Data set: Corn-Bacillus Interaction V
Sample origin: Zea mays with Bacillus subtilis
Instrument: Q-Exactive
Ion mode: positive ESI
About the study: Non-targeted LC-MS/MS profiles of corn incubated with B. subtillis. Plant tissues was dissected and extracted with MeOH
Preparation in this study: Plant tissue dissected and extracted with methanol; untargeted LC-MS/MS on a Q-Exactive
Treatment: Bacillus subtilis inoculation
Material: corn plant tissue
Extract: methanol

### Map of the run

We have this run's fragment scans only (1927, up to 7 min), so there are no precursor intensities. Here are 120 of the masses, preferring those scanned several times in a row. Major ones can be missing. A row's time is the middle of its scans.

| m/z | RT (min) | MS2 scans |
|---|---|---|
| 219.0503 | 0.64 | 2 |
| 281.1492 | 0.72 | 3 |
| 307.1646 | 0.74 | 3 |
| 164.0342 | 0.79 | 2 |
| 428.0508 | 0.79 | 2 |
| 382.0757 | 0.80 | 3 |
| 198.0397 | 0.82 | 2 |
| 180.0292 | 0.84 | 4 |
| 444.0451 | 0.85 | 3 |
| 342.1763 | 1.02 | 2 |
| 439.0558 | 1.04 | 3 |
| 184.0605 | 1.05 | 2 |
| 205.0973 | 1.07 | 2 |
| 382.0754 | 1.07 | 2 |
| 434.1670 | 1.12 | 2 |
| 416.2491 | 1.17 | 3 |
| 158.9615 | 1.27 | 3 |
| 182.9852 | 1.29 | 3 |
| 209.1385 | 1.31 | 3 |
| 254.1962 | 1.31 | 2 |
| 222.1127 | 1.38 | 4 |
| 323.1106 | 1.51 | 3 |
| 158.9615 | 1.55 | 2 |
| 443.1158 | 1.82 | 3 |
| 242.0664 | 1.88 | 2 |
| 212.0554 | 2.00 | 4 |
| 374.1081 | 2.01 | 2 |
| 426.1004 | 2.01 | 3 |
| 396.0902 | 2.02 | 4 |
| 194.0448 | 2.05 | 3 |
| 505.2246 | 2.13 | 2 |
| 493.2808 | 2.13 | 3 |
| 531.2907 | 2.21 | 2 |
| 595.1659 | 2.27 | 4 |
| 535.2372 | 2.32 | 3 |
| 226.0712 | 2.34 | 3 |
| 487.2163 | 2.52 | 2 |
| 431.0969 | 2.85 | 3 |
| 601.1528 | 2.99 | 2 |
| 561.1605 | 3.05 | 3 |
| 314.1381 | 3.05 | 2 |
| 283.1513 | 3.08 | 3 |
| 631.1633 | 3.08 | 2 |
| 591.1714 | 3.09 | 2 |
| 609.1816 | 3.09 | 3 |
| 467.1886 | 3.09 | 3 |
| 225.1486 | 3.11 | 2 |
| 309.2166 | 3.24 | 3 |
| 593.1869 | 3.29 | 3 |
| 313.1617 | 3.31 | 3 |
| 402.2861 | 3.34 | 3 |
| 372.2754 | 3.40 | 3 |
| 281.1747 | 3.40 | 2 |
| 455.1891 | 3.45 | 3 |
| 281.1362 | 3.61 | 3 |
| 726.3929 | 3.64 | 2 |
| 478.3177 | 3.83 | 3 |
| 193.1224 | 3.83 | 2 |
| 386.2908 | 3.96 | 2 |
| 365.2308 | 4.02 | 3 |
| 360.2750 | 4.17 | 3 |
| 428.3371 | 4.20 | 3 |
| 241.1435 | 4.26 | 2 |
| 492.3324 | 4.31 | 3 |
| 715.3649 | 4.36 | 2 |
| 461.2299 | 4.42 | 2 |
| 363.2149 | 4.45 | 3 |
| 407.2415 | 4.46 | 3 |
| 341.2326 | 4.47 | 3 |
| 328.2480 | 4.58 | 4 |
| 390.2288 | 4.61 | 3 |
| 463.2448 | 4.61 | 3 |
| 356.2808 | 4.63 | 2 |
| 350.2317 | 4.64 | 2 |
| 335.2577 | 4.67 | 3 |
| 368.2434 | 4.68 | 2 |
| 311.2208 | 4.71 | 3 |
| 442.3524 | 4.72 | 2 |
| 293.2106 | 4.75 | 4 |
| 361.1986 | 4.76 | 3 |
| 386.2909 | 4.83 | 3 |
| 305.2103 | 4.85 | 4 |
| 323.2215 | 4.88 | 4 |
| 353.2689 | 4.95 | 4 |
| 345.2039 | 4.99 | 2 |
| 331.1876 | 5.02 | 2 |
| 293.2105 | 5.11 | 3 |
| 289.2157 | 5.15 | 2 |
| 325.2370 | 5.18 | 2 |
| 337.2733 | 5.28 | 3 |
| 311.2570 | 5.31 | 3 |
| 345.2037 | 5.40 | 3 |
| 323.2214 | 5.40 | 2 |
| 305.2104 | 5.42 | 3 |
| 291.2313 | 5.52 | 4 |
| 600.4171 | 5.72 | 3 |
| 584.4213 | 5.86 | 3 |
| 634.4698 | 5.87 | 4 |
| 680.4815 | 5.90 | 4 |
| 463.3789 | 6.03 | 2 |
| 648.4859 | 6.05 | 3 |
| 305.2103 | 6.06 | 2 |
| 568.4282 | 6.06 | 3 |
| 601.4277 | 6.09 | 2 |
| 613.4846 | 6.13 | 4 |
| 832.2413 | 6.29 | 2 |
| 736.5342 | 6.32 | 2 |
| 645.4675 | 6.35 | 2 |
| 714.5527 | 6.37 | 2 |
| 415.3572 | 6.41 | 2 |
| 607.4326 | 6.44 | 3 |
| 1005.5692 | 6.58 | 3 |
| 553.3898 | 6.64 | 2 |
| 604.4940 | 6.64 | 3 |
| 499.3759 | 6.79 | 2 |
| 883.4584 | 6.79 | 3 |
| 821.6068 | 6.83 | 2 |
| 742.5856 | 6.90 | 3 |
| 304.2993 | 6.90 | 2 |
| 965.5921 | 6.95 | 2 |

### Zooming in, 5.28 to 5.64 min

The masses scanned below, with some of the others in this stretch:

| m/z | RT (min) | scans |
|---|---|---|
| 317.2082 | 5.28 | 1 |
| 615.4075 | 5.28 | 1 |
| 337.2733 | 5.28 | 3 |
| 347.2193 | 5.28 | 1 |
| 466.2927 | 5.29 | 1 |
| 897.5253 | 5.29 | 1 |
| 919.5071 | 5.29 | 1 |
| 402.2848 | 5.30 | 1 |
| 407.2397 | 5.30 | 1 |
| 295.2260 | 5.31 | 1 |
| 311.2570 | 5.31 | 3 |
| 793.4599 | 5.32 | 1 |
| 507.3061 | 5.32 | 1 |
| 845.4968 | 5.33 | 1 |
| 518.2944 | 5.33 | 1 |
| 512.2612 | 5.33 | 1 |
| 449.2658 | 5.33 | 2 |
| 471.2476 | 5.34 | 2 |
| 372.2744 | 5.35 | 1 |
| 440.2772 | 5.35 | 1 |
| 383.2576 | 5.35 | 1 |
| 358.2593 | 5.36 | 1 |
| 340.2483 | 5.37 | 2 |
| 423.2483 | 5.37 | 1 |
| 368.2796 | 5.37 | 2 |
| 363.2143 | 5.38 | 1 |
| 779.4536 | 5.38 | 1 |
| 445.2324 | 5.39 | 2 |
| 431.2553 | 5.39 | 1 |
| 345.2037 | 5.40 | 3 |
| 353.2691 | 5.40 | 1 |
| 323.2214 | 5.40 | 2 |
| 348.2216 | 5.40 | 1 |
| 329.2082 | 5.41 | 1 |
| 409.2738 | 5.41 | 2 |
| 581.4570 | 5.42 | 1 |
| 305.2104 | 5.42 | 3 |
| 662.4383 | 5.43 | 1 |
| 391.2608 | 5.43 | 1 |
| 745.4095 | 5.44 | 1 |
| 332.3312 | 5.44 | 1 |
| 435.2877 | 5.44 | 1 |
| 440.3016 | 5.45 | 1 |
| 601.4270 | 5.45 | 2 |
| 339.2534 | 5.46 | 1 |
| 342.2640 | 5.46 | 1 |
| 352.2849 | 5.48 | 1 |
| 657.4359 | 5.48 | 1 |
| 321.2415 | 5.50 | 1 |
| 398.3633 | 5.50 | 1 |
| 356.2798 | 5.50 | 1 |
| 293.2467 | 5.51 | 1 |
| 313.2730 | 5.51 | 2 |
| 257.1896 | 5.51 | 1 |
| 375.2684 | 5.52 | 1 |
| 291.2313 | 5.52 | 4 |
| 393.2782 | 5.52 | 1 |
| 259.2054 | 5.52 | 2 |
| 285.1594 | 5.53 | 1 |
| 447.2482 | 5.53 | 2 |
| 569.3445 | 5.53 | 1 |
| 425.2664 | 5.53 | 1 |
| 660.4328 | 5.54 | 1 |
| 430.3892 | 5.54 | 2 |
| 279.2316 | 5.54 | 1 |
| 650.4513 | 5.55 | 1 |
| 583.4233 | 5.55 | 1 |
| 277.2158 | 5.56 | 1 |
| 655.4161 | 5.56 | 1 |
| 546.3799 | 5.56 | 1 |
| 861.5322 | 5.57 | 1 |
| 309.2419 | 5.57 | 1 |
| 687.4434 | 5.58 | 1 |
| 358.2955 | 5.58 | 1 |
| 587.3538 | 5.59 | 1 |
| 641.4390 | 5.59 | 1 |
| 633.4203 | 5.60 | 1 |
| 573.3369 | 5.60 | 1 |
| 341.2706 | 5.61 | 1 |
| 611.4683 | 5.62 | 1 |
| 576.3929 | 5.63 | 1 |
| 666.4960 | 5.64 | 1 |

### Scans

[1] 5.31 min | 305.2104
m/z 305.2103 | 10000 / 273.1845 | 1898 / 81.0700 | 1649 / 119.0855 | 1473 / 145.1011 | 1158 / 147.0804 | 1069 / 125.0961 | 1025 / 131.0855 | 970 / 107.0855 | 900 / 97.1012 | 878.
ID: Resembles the [M+H-H2O]+ spectrum of FA 18:3;O2 (m/z 293.2111); the precursor differs by +C. Ion formula C19H29O3+. The formula is firmer than the structure.
Annotated peaks:
- 305.2103: precursor
- 147.0804: C10H11O+
- 145.1011: C11H13+
- 131.0855: C10H11+
- 125.0961: C8H13O+
- 119.0855: C9H11+
- 107.0855: C8H11+
- 97.1012: C7H13+
- 81.0700: C6H9+

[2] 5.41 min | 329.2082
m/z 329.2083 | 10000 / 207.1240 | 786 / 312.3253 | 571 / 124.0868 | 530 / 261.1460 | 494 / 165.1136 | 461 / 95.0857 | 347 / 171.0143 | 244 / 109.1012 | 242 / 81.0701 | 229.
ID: The ion is C19H30NaO3+. Another ion of the same compound would help confirm this.
Annotated peaks:
- 329.2083: precursor
- 261.1460: C14H22NaO3+ (loss of C5H8)
- 109.1012: C8H13+
- 95.0857: C7H11+
- 81.0701: C6H9+

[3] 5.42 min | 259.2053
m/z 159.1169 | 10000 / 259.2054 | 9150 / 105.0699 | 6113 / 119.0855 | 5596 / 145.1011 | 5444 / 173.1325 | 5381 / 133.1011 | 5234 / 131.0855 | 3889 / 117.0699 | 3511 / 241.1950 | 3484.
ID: The ion is C18H27O+.
Annotated peaks:
- 259.2054: precursor
- 241.1950: C18H25+ (loss of H2O)
- 173.1325: C13H17+ (loss of C5H10O)
- 159.1169: C12H15+
- 145.1011: C11H13+
- 131.0855: C10H11+
- 119.0855: C9H11+
- 117.0699: C9H9+
- 105.0699: C8H9+

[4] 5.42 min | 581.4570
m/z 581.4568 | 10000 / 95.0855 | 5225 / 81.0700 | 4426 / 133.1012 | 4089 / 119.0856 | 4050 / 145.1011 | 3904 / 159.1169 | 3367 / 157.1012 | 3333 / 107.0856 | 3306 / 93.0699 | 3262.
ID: The ion is C38H61O4+.
Annotated peaks:
- 581.4568: precursor
- 159.1169: C12H15+
- 157.1012: C12H13+
- 145.1011: C11H13+
- 119.0856: C9H11+
- 107.0856: C8H11+
- 95.0855: C7H11+
- 93.0699: C7H9+
- 81.0700: C6H9+

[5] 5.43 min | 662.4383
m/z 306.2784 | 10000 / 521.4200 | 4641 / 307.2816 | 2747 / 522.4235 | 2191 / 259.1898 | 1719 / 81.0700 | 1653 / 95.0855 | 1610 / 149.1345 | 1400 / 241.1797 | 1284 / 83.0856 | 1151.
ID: Tentative composition C34H65NO9P+.
Annotated peaks:
- 521.4200: C32H57O5+
- 306.2784: C20H36NO+
- 259.1898: C14H27O4+
- 241.1797: C14H25O3+
- 95.0855: C7H11+
- 83.0856: C6H11+
- 81.0700: C6H9+

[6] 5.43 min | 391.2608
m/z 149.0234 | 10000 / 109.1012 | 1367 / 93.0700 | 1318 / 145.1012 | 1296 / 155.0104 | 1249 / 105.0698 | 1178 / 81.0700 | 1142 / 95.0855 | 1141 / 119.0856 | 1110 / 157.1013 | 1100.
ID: Fragments with one fitting formula: 157.1013 C12H13+, 145.1012 C11H13+, 119.0856 C9H11+, 109.1012 C8H13+, 105.0698 C8H9+, 95.0855 C7H11+, 93.0700 C7H9+, 81.0700 C6H9+. Formula candidates: C20H40O5P+ 0.14; C22H35N2O4+ 0.10. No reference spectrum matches.

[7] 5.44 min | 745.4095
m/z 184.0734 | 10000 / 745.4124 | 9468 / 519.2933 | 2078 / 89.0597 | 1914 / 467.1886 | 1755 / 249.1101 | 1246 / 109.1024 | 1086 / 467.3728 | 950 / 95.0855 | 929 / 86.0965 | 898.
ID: Fragments with one fitting formula: 95.0855 C7H11+, 89.0597 C4H9O2+, 86.0965 C5H12N+. No formula scored well. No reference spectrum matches.

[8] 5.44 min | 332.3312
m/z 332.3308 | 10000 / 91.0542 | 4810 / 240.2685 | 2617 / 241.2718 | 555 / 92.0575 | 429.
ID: Benzyl-dimethyl-tetradecylammonium, CCCCCCCCCCCCCC[N+](C)(C)Cc1ccccc1 or a close isomer (C23H42N, [M]+).
Annotated peaks:
- 332.3308: precursor
- 240.2685: C16H34N+ (loss of C7H8)
- 91.0542: C7H7+

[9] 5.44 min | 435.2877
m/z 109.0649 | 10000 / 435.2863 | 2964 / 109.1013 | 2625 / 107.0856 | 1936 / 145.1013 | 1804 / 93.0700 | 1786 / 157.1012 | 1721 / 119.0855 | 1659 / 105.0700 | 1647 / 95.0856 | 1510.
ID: Tentative composition C29H39O3+. This scan alone may not settle the call.
Annotated peaks:
- 435.2863: precursor
- 157.1012: C12H13+
- 145.1013: C11H13+
- 119.0855: C9H11+
- 109.1013: C8H13+
- 109.0649: C7H9O+
- 107.0856: C8H11+
- 105.0700: C8H9+
- 95.0856: C7H11+
- 93.0700: C7H9+

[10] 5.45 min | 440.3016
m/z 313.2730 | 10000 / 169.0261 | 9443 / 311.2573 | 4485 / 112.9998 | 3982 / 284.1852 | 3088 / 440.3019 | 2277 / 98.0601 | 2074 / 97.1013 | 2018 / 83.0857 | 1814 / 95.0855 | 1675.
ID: Fragments with one fitting formula: 97.1013 C7H13+, 95.0855 C7H11+, 83.0857 C6H11+. No formula scored well. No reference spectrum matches.

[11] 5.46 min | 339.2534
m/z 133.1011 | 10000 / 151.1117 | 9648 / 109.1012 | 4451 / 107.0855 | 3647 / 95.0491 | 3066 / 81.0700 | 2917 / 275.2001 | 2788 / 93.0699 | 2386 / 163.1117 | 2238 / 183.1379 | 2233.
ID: Likely formula C20H34O4 ([M+H]+, ion C20H35O4+).
Annotated peaks:
- 275.2001: C18H27O2+
- 183.1379: C11H19O2+
- 163.1117: C11H15O+
- 151.1117: C10H15O+
- 109.1012: C8H13+
- 107.0855: C8H11+
- 95.0491: C6H7O+
- 93.0699: C7H9+
- 81.0700: C6H9+

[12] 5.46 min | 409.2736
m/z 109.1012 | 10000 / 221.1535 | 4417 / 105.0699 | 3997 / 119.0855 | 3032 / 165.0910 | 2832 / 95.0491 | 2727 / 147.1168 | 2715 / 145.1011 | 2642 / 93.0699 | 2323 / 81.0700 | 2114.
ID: Likely formula C27H36O3 ([M+H]+, ion C27H37O3+).
Annotated peaks:
- 221.1535: C14H21O2+
- 165.0910: C10H13O2+
- 147.1168: C11H15+
- 145.1011: C11H13+
- 119.0855: C9H11+
- 109.1012: C8H13+
- 105.0699: C8H9+
- 95.0491: C6H7O+
- 93.0699: C7H9+
- 81.0700: C6H9+
Structure candidates for C27H36O3 [M+H]+, most likely first:
- Apo-10'-violaxanthal, CC(C=CC=O)=CC=CC=C(C)C=CC=C(C)C=CC12OC1(C)CC(O)CC2(C)C (23%)
- CC(C=CC=O)=CC=CC=C(C)C=CC=C(C)C1C=C2C(C)(C)CC(O)CC2(C)O1 (in silico) (5%)
- CC(=O)CCCC(C)(C)C(=O)C=CC(C)=CC=CC(C)=CC=CC=C(C)C=CC=O (3%)
- other (69%)

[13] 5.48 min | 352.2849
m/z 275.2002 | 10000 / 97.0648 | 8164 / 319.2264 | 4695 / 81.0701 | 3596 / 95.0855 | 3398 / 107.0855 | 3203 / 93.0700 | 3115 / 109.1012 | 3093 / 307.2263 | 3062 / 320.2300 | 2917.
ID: Tentative composition C21H38NO3+.
Annotated peaks:
- 307.2263: C19H31O3+ (loss of C2H7N)
- 275.2002: C18H27O2+
- 109.1012: C8H13+
- 107.0855: C8H11+
- 97.0648: C6H9O+
- 95.0855: C7H11+
- 93.0700: C7H9+
- 81.0701: C6H9+

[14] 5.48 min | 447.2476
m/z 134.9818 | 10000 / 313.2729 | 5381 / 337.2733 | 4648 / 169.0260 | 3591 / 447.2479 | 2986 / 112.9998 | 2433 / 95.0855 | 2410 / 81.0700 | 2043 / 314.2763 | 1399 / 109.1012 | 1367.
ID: [M+Na]+ of C20H41O7P; a weak lead is CCCCCCCCCCCCCCCC(=O)OCC(O)COP(=O)(O)OC or something close to it. Likely class: Glycerophospholipids.
Annotated peaks:
- 447.2479: precursor
- 337.2733: C19H38NaO3+
- 313.2729: C19H37O3+
- 134.9818: CH5NaO4P+
- 109.1012: C8H13+
- 95.0855: C7H11+
- 81.0700: C6H9+
Structure candidates for C20H41O7P [M+Na]+, most likely first:
- CCCCCCCCCCCCCCCC(=O)OCC(O)COP(=O)(O)OC (41%)
- CCCCCCCCCCCCCCCC(=O)OC(CO)COP(=O)(O)OC (in silico) (3%)
- other (56%)

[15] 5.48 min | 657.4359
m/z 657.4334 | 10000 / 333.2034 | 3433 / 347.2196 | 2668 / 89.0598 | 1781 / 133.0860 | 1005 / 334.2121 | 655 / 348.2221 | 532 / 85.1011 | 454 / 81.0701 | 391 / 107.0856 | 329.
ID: Likely formula C37H62O8 ([M+Na]+, ion C37H62NaO8+).
Annotated peaks:
- 657.4334: precursor
- 347.2196: C19H32NaO4+
- 333.2034: C18H30NaO4+
- 107.0856: C8H11+
- 85.1011: C6H13+
- 81.0701: C6H9+

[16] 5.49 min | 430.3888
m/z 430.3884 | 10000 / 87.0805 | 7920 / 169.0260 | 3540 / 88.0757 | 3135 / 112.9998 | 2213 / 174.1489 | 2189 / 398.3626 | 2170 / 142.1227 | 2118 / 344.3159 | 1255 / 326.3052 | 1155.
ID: Tentative composition C25H52NO4+.
Annotated peaks:
- 430.3884: precursor
- 398.3626: C24H48NO3+ (loss of CH4O)
- 344.3159: C20H42NO3+ (loss of C5H10O)
- 326.3052: C20H40NO2+
- 174.1489: C9H20NO2+
- 142.1227: C8H16NO+
- 88.0757: C4H10NO+
- 87.0805: C5H11O+

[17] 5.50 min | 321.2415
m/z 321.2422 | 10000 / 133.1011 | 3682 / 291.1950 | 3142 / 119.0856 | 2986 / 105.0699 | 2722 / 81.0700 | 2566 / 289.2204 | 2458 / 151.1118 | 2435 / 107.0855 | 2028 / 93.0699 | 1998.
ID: The ion is C20H33O3+.
Annotated peaks:
- 321.2422: precursor
- 291.1950: C18H27O3+ (loss of C2H6)
- 151.1118: C10H15O+
- 119.0856: C9H11+
- 107.0855: C8H11+
- 105.0699: C8H9+
- 93.0699: C7H9+
- 81.0700: C6H9+
Structure candidates for C20H32O3 [M+H]+, most likely first:
- 12,15-Epoxy-13,14-dimethyloctadeca-12,14,16-trienoic acid, CC=Cc1oc(CCCCCCCCCCC(=O)O)c(C)c1C (19%)
- CC1=CC(=O)CC2C1(C)CCC(C)C2(C)CCC(C)CC(=O)O (5%)
- other (76%)

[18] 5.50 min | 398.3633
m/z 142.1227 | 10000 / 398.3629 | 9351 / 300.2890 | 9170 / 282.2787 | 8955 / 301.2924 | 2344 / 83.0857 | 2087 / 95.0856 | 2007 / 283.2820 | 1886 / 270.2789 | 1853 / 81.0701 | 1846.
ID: Tentative composition C24H48NO3+.
Annotated peaks:
- 398.3629: precursor
- 300.2890: C18H38NO2+ (loss of C6H10O)
- 282.2787: C18H36NO+
- 270.2789: C17H36NO+
- 142.1227: C8H16NO+
- 95.0856: C7H11+
- 83.0857: C6H11+
- 81.0701: C6H9+

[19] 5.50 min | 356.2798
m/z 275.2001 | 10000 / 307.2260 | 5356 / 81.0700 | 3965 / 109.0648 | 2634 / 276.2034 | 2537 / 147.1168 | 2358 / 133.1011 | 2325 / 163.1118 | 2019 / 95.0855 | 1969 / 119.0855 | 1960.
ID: Appears at about the same time as scan 11, and the two masses fit one molecule, C20H34O4, as [M+H]+ there and [M+NH4]+ here. So this ion is probably C20H38NO4+.
Annotated peaks:
- 307.2260: C19H31O3+
- 275.2001: C18H27O2+
- 163.1118: C11H15O+
- 147.1168: C11H15+
- 119.0855: C9H11+
- 109.0648: C7H9O+
- 95.0855: C7H11+
- 81.0700: C6H9+

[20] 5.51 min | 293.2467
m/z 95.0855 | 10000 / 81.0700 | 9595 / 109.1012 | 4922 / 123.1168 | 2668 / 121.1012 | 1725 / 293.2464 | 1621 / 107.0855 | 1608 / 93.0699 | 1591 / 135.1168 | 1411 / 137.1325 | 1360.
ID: A weak lead: FA 18:3 methyl ester, C19H32O2, [M+H]+.
Annotated peaks:
- 293.2464: precursor
- 137.1325: C10H17+
- 135.1168: C10H15+
- 123.1168: C9H15+
- 109.1012: C8H13+
- 107.0855: C8H11+
- 95.0855: C7H11+
- 93.0699: C7H9+
- 81.0700: C6H9+

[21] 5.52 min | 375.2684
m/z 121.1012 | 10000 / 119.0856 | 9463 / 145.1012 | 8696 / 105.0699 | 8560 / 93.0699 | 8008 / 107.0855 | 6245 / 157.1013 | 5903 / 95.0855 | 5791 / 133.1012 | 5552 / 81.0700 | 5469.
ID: Tentative composition C27H35O+.
Annotated peaks:
- 157.1013: C12H13+
- 145.1012: C11H13+
- 119.0856: C9H11+
- 107.0855: C8H11+
- 105.0699: C8H9+
- 95.0855: C7H11+
- 93.0699: C7H9+
- 81.0700: C6H9+
Structure candidates, most likely first:
- 3-hydroxy-10'-apo-alpha-carotenal, CC(C=CC=O)=CC=CC=C(C)C=CC=C(C)C=CC1C(C)=CC(O)CC1(C)C as [M+H-H2O]+ (13%)
- CC(C=CC=O)=CC=CC=C(C)C=CC=C(C)C=CC1C(C)=CC=CC1(C)C as [M+H]+ (in silico) (9%)
- other (78%)

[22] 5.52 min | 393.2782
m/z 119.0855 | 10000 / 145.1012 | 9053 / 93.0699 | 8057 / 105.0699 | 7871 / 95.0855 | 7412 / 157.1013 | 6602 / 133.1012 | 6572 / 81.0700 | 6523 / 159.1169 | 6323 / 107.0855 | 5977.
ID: Likely formula C27H36O2 ([M+H]+, ion C27H37O2+).
Annotated peaks:
- 159.1169: C12H15+
- 157.1013: C12H13+
- 145.1012: C11H13+
- 119.0855: C9H11+
- 107.0855: C8H11+
- 105.0699: C8H9+
- 95.0855: C7H11+
- 93.0699: C7H9+
- 81.0700: C6H9+
Structure candidates for C27H36O2 [M+H]+, most likely first:
- 3-hydroxy-10'-apo-alpha-carotenal, CC(C=CC=O)=CC=CC=C(C)C=CC=C(C)C=CC1C(C)=CC(O)CC1(C)C (37%)
- other (63%)

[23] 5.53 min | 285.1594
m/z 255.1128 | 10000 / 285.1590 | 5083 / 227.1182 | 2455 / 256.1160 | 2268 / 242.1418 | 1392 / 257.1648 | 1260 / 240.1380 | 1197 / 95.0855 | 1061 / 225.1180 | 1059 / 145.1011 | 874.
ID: Likely formula C17H20N2O2 ([M+H]+, ion C17H21N2O2+).
Annotated peaks:
- 285.1590: precursor
- 257.1648: C16H21N2O+ (loss of CO)
- 255.1128: C15H15N2O2+ (loss of C2H6)
- 242.1418: C15H18N2O+•
- 240.1380: C16H18NO+ (loss of CH3NO)
- 227.1182: C14H15N2O+ (loss of C3H6O)
- 145.1011: C11H13+
- 95.0855: C7H11+

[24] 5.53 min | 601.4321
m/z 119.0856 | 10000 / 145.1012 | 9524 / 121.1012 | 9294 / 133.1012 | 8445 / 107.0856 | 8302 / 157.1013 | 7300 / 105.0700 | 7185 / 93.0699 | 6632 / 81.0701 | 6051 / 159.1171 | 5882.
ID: Fragments with one fitting formula: 159.1171 C12H15+, 157.1013 C12H13+, 145.1012 C11H13+, 119.0856 C9H11+, 107.0856 C8H11+, 105.0700 C8H9+, 93.0699 C7H9+, 81.0701 C6H9+. Formula candidates: C33H61O9+ 0.48. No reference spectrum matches.

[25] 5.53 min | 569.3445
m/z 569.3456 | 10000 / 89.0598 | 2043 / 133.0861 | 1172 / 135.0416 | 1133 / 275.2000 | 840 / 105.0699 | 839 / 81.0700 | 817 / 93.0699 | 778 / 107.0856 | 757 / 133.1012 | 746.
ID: Tentative composition C32H50NaO7+.
Annotated peaks:
- 569.3456: precursor
- 275.2000: C18H27O2+
- 135.0416: C6H8NaO2+
- 107.0856: C8H11+
- 105.0699: C8H9+
- 93.0699: C7H9+
- 81.0700: C6H9+

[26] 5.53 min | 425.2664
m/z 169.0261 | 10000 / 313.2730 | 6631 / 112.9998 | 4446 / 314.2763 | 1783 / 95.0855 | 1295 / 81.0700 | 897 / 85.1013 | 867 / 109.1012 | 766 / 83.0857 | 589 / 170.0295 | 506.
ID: Appears at about the same time as scan 14, and together they fit one molecule, C20H41O7P, as [M+Na]+ there and [M+H]+ here. [M+H]+ of C20H41O7P; a weak lead is CCCCCCCCCCCCCCCC(=O)OCC(O)COP(=O)(O)OC or something close to it.
Annotated peaks:
- 313.2730: C19H37O3+
- 169.0261: C4H10O5P+
- 112.9998: CH6O4P+
- 109.1012: C8H13+
- 95.0855: C7H11+
- 85.1013: C6H13+
- 83.0857: C6H11+
- 81.0700: C6H9+

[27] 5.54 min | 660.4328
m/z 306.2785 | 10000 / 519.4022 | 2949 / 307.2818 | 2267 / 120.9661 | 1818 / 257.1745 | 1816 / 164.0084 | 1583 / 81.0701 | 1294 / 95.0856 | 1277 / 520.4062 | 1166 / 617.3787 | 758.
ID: Fragments with one fitting formula: 95.0856 C7H11+, 81.0701 C6H9+. No formula scored well. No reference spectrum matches.

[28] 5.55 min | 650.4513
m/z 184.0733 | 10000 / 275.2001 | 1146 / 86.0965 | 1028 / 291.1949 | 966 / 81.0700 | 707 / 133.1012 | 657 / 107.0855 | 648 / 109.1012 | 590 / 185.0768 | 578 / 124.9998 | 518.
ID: Fragments with one fitting formula: 109.1012 C8H13+, 107.0855 C8H11+, 86.0965 C5H12N+, 81.0700 C6H9+. No formula scored well. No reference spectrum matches.

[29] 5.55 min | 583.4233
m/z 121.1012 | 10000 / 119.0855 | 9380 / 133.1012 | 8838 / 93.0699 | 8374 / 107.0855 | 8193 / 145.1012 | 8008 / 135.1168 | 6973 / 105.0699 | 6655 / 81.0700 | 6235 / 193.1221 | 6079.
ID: Fragments with one fitting formula: 145.1012 C11H13+, 135.1168 C10H15+, 119.0855 C9H11+, 107.0855 C8H11+, 105.0699 C8H9+, 93.0699 C7H9+, 81.0700 C6H9+. Formula candidates: C33H59O8+ 0.20. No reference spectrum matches.

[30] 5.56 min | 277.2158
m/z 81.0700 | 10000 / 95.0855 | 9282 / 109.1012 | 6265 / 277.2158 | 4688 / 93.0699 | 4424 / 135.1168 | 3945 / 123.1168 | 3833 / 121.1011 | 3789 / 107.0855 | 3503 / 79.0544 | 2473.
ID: The ion is C18H29O2+.
Annotated peaks:
- 277.2158: precursor
- 135.1168: C10H15+
- 123.1168: C9H15+
- 109.1012: C8H13+
- 107.0855: C8H11+
- 95.0855: C7H11+
- 93.0699: C7H9+
- 81.0700: C6H9+
- 79.0544: C6H7+

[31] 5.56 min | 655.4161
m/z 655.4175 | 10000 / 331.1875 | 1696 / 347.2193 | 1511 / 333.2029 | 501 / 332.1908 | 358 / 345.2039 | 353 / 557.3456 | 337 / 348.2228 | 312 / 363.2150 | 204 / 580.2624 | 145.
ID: Tentative composition C37H60NaO8+. Another ion of the same compound would help confirm this.
Annotated peaks:
- 655.4175: precursor
- 347.2193: C19H32NaO4+
- 345.2039: C19H30NaO4+
- 333.2029: C18H30NaO4+
- 331.1875: C18H28NaO4+

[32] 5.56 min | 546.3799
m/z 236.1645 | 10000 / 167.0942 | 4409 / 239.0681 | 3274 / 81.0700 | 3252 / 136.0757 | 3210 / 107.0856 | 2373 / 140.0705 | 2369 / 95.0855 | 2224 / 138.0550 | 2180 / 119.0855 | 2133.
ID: Tentative composition C32H52NO6+. This scan alone may not settle the call.
Annotated peaks:
- 236.1645: C14H22NO2+
- 167.0942: C9H13NO2+•
- 140.0705: C7H10NO2+
- 138.0550: C7H8NO2+
- 136.0757: C8H10NO+
- 119.0855: C9H11+
- 107.0856: C8H11+
- 95.0855: C7H11+
- 81.0700: C6H9+

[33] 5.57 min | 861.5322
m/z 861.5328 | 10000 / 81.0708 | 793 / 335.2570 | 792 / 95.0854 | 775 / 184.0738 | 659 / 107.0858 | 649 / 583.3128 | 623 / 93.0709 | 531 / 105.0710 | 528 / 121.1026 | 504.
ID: Fragments with one fitting formula: 107.0858 C8H11+, 95.0854 C7H11+, 93.0709 C7H9+, 81.0708 C6H9+. No formula scored well. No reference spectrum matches.

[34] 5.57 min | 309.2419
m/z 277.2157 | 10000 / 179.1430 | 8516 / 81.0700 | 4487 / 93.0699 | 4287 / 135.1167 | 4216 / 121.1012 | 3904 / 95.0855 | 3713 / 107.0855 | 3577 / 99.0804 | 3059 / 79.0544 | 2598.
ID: The ion is C19H33O3+.
Annotated peaks:
- 277.2157: C18H29O2+ (loss of CH4O)
- 179.1430: C12H19O+
- 135.1167: C10H15+
- 107.0855: C8H11+
- 99.0804: C6H11O+
- 95.0855: C7H11+
- 93.0699: C7H9+
- 81.0700: C6H9+
- 79.0544: C6H7+

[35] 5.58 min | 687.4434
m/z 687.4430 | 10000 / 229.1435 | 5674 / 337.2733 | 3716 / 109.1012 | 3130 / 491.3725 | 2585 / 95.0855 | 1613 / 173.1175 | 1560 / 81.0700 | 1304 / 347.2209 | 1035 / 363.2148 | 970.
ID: Fragments with one fitting formula: 173.1175 C9H17O3+, 109.1012 C8H13+, 95.0855 C7H11+, 81.0700 C6H9+. Formula candidates: C35H63N2O11+ 0.10. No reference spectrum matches.

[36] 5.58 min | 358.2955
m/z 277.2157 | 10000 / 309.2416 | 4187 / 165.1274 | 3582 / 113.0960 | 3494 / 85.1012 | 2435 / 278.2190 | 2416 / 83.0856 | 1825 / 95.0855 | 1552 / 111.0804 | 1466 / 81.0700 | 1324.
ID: Likely formula C20H36O4 ([M+NH4]+, ion C20H40NO4+).
Annotated peaks:
- 309.2416: C19H33O3+
- 277.2157: C18H29O2+
- 165.1274: C11H17O+
- 113.0960: C7H13O+
- 111.0804: C7H11O+
- 95.0855: C7H11+
- 85.1012: C6H13+
- 83.0856: C6H11+
- 81.0700: C6H9+
Structure candidates for C20H36O4 [M+NH4]+, most likely first:
- dimethyl (E)-octadec-9-enedioate, COC(=O)CCCCCCCC=CCCCCCCCC(=O)OC (10%)
- other (90%)

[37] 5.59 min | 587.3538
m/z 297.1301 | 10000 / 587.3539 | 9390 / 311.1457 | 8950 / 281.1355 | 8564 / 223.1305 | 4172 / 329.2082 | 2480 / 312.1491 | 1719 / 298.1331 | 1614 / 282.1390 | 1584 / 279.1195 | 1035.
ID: Tentative composition C32H52NaO8+. Another ion of the same compound would help confirm this.
Annotated peaks:
- 587.3539: precursor
- 329.2082: C19H30NaO3+
- 311.1457: C14H24NaO6+
- 297.1301: C13H22NaO6+
- 281.1355: C13H22NaO5+
- 279.1195: C13H20NaO5+
- 223.1305: C11H20NaO3+

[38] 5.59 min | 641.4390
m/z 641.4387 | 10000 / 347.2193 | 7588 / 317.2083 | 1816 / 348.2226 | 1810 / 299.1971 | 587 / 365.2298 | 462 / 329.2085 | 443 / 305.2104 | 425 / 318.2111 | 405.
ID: Likely formula C37H62O7 ([M+Na]+, ion C37H62NaO7+).
Annotated peaks:
- 641.4387: precursor
- 365.2298: C19H34NaO5+
- 347.2193: C19H32NaO4+
- 329.2085: C19H30NaO3+
- 317.2083: C18H30NaO3+
- 299.1971: C18H28NaO2+

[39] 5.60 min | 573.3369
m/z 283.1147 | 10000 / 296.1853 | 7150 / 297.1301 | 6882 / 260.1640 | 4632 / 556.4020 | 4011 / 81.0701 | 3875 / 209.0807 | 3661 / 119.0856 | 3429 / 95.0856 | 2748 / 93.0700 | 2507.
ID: Fragments with one fitting formula: 119.0856 C9H11+, 95.0856 C7H11+, 93.0700 C7H9+, 81.0701 C6H9+. No formula scored well. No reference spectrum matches.

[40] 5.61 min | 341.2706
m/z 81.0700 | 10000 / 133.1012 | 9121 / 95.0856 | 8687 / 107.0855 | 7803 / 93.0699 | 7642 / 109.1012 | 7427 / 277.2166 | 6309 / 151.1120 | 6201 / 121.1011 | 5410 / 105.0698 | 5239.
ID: Elutes with scan 36, and the two masses fit one molecule, C20H36O4, as [M+NH4]+ there and [M+H]+ here. So this ion is probably C20H37O4+.
Annotated peaks:
- 277.2166: C18H29O2+
- 151.1120: C10H15O+
- 109.1012: C8H13+
- 107.0855: C8H11+
- 105.0698: C8H9+
- 95.0856: C7H11+
- 93.0699: C7H9+
- 81.0700: C6H9+

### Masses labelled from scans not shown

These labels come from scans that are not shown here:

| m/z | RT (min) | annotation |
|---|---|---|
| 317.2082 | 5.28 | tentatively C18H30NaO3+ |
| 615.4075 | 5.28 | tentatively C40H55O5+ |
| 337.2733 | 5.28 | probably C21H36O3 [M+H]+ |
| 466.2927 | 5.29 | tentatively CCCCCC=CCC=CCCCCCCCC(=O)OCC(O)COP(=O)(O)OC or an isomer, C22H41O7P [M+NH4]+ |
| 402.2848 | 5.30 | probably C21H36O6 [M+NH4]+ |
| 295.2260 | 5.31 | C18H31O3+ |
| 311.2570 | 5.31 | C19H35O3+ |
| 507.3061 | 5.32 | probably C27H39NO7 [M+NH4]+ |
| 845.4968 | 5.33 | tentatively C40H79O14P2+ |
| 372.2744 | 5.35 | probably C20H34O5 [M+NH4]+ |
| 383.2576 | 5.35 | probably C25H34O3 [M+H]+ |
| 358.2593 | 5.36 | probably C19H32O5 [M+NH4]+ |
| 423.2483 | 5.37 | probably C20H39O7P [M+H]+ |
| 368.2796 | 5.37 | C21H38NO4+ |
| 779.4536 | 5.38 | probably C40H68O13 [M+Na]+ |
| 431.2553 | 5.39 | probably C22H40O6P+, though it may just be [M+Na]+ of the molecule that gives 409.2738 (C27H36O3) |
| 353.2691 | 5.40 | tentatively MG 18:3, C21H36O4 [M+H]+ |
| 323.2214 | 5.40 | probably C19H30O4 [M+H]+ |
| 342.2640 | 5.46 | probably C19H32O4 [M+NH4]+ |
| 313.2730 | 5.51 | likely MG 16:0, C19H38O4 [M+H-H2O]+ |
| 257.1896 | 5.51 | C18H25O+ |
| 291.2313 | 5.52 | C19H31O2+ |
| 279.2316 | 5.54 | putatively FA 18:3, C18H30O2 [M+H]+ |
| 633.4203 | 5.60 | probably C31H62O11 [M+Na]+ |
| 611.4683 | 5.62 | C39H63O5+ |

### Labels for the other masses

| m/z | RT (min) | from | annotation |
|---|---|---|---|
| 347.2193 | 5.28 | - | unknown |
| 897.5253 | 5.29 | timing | probably [2M+H]+ of the molecule that gives 466.2927 (tentatively CCCCCC=CCC=CCCCCCCCC(=O)OCC(O)COP(=O)(O)OC or an isomer) |
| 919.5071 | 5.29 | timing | probably [2M+Na]+ of the molecule that gives 466.2927 (tentatively CCCCCC=CCC=CCCCCCCCC(=O)OCC(O)COP(=O)(O)OC or an isomer) |
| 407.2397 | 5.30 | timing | probably [M+Na]+ of the molecule that gives 402.2848 (C21H36O6) |
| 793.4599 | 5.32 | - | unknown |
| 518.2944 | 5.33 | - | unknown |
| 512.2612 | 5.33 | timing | probably [M+Na]+ of the molecule that gives 507.3061 (C27H39NO7) |
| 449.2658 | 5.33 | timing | probably [M+H]+ of the molecule that gives 466.2927 (tentatively CCCCCC=CCC=CCCCCCCCC(=O)OCC(O)COP(=O)(O)OC or an isomer) |
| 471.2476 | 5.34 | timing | probably [M+Na]+ of the molecule that gives 466.2927 (tentatively CCCCCC=CCC=CCCCCCCCC(=O)OCC(O)COP(=O)(O)OC or an isomer) |
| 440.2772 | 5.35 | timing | probably [M+NH4]+ of the molecule that gives 423.2483 (C20H39O7P) |
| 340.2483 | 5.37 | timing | probably [M+NH4]+ of the molecule that gives 323.2214 (C19H30O4) |
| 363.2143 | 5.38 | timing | probably [M+Na]+ of the molecule that gives 358.2593 (C19H32O5) |
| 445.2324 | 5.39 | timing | probably [M+Na]+ of the molecule that gives 423.2483 (C20H39O7P) |
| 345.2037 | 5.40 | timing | probably [M+Na]+ of the molecule that gives 323.2214 (C19H30O4) |
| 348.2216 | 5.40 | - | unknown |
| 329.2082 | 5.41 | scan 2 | probably C19H30NaO3+ |
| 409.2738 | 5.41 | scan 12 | probably C27H36O3 [M+H]+ |
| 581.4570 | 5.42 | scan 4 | C38H61O4+ |
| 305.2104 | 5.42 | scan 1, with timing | probably [M+H-H2O]+ of the molecule that gives 323.2214 (C19H30O4) |
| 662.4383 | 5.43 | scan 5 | tentatively C34H65NO9P+ |
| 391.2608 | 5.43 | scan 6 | unknown |
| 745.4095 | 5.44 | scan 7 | unknown |
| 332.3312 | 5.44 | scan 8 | Benzyl-dimethyl-tetradecylammonium or an isomer, C23H42N [M]+, usually a lab contaminant |
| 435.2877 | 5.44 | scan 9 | tentatively C29H39O3+ |
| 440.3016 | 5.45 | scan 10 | unknown |
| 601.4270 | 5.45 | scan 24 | unknown |
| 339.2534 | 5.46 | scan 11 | probably C20H34O4 [M+H]+ |
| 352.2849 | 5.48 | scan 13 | tentatively C21H38NO3+ |
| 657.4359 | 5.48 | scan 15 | probably C37H62O8 [M+Na]+ |
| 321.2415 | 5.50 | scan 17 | C20H33O3+ |
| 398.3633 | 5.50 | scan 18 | tentatively C24H48NO3+ |
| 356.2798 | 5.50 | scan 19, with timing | probably [M+NH4]+ of the molecule that gives 339.2534 (C20H34O4) |
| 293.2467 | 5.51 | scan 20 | tentatively FA 18:3 methyl ester, C19H32O2 [M+H]+ |
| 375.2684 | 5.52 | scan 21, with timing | probably [M+H-H2O]+ of the molecule that gives 393.2782 (C27H36O2) |
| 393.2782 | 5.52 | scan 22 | probably C27H36O2 [M+H]+ |
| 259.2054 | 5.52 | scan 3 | C18H27O+ |
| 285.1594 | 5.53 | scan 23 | probably C17H20N2O2 [M+H]+ |
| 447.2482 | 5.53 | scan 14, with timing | probably [M+Na]+ of the molecule that gives 425.2664 (tentatively CCCCCCCCCCCCCCCC(=O)OCC(O)COP(=O)(O)OC or an isomer) |
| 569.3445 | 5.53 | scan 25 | tentatively C32H50NaO7+ |
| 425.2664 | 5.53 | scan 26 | tentatively CCCCCCCCCCCCCCCC(=O)OCC(O)COP(=O)(O)OC or an isomer, C20H41O7P [M+H]+ |
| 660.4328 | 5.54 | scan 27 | unknown |
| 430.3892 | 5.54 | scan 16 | tentatively C25H52NO4+ |
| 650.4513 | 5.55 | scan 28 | unknown |
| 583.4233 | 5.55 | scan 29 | unknown |
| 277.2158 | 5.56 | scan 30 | C18H29O2+ |
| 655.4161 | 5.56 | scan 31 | tentatively C37H60NaO8+ |
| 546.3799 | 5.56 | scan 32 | tentatively C32H52NO6+ |
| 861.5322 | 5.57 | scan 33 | unknown |
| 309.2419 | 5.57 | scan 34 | C19H33O3+ |
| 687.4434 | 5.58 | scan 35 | unknown |
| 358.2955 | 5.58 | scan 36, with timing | probably [M+NH4]+ of the molecule that gives 341.2706 (C20H36O4) |
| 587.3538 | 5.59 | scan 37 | tentatively C32H52NaO8+ |
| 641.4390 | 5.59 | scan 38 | probably C37H62O7 [M+Na]+ |
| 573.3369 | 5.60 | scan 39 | unknown |
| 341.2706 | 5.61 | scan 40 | probably C20H36O4 [M+H]+ |
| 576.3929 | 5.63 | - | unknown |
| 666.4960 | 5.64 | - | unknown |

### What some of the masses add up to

- At 5.29 min, 5 masses probably come from one molecule, tentatively CCCCCC=CCC=CCCCCCCCC(=O)OCC(O)COP(=O)(O)OC or an isomer (C22H41O7P): 466.2927 [M+NH4]+, 449.2658 [M+H]+, 471.2476 [M+Na]+, 897.5253 [2M+H]+ and 919.5071 [2M+Na]+.
- At 5.30 min, 2 masses probably come from one molecule, C21H36O6: 402.2848 [M+NH4]+ and 407.2397 [M+Na]+.
- At 5.32 min, 2 masses probably come from one molecule, C27H39NO7: 507.3061 [M+NH4]+ and 512.2612 [M+Na]+.
- At 5.36 min, 2 masses probably come from one molecule, C19H32O5: 358.2593 [M+NH4]+ and 363.2143 [M+Na]+.
- At 5.37 min, 3 masses probably come from one molecule, C20H39O7P: 423.2483 [M+H]+, 445.2324 [M+Na]+ and 440.2772 [M+NH4]+.
- At 5.40 min, 4 masses probably come from one molecule, C19H30O4: 323.2214 [M+H]+, 345.2037 [M+Na]+, 340.2483 [M+NH4]+ and 305.2104 [M+H-H2O]+.
- At 5.46 min, 2 masses probably come from one molecule, C20H34O4: 339.2534 [M+H]+ and 356.2798 [M+NH4]+.
- At 5.52 min, 2 masses probably come from one molecule, C27H36O2: 393.2782 [M+H]+ and 375.2684 [M+H-H2O]+.
- At 5.53 min, 2 masses probably come from one molecule, tentatively CCCCCCCCCCCCCCCC(=O)OCC(O)COP(=O)(O)OC or an isomer (C20H41O7P): 425.2664 [M+H]+ and 447.2482 [M+Na]+.
- At 5.61 min, 2 masses probably come from one molecule, C20H36O4: 341.2706 [M+H]+ and 358.2955 [M+NH4]+.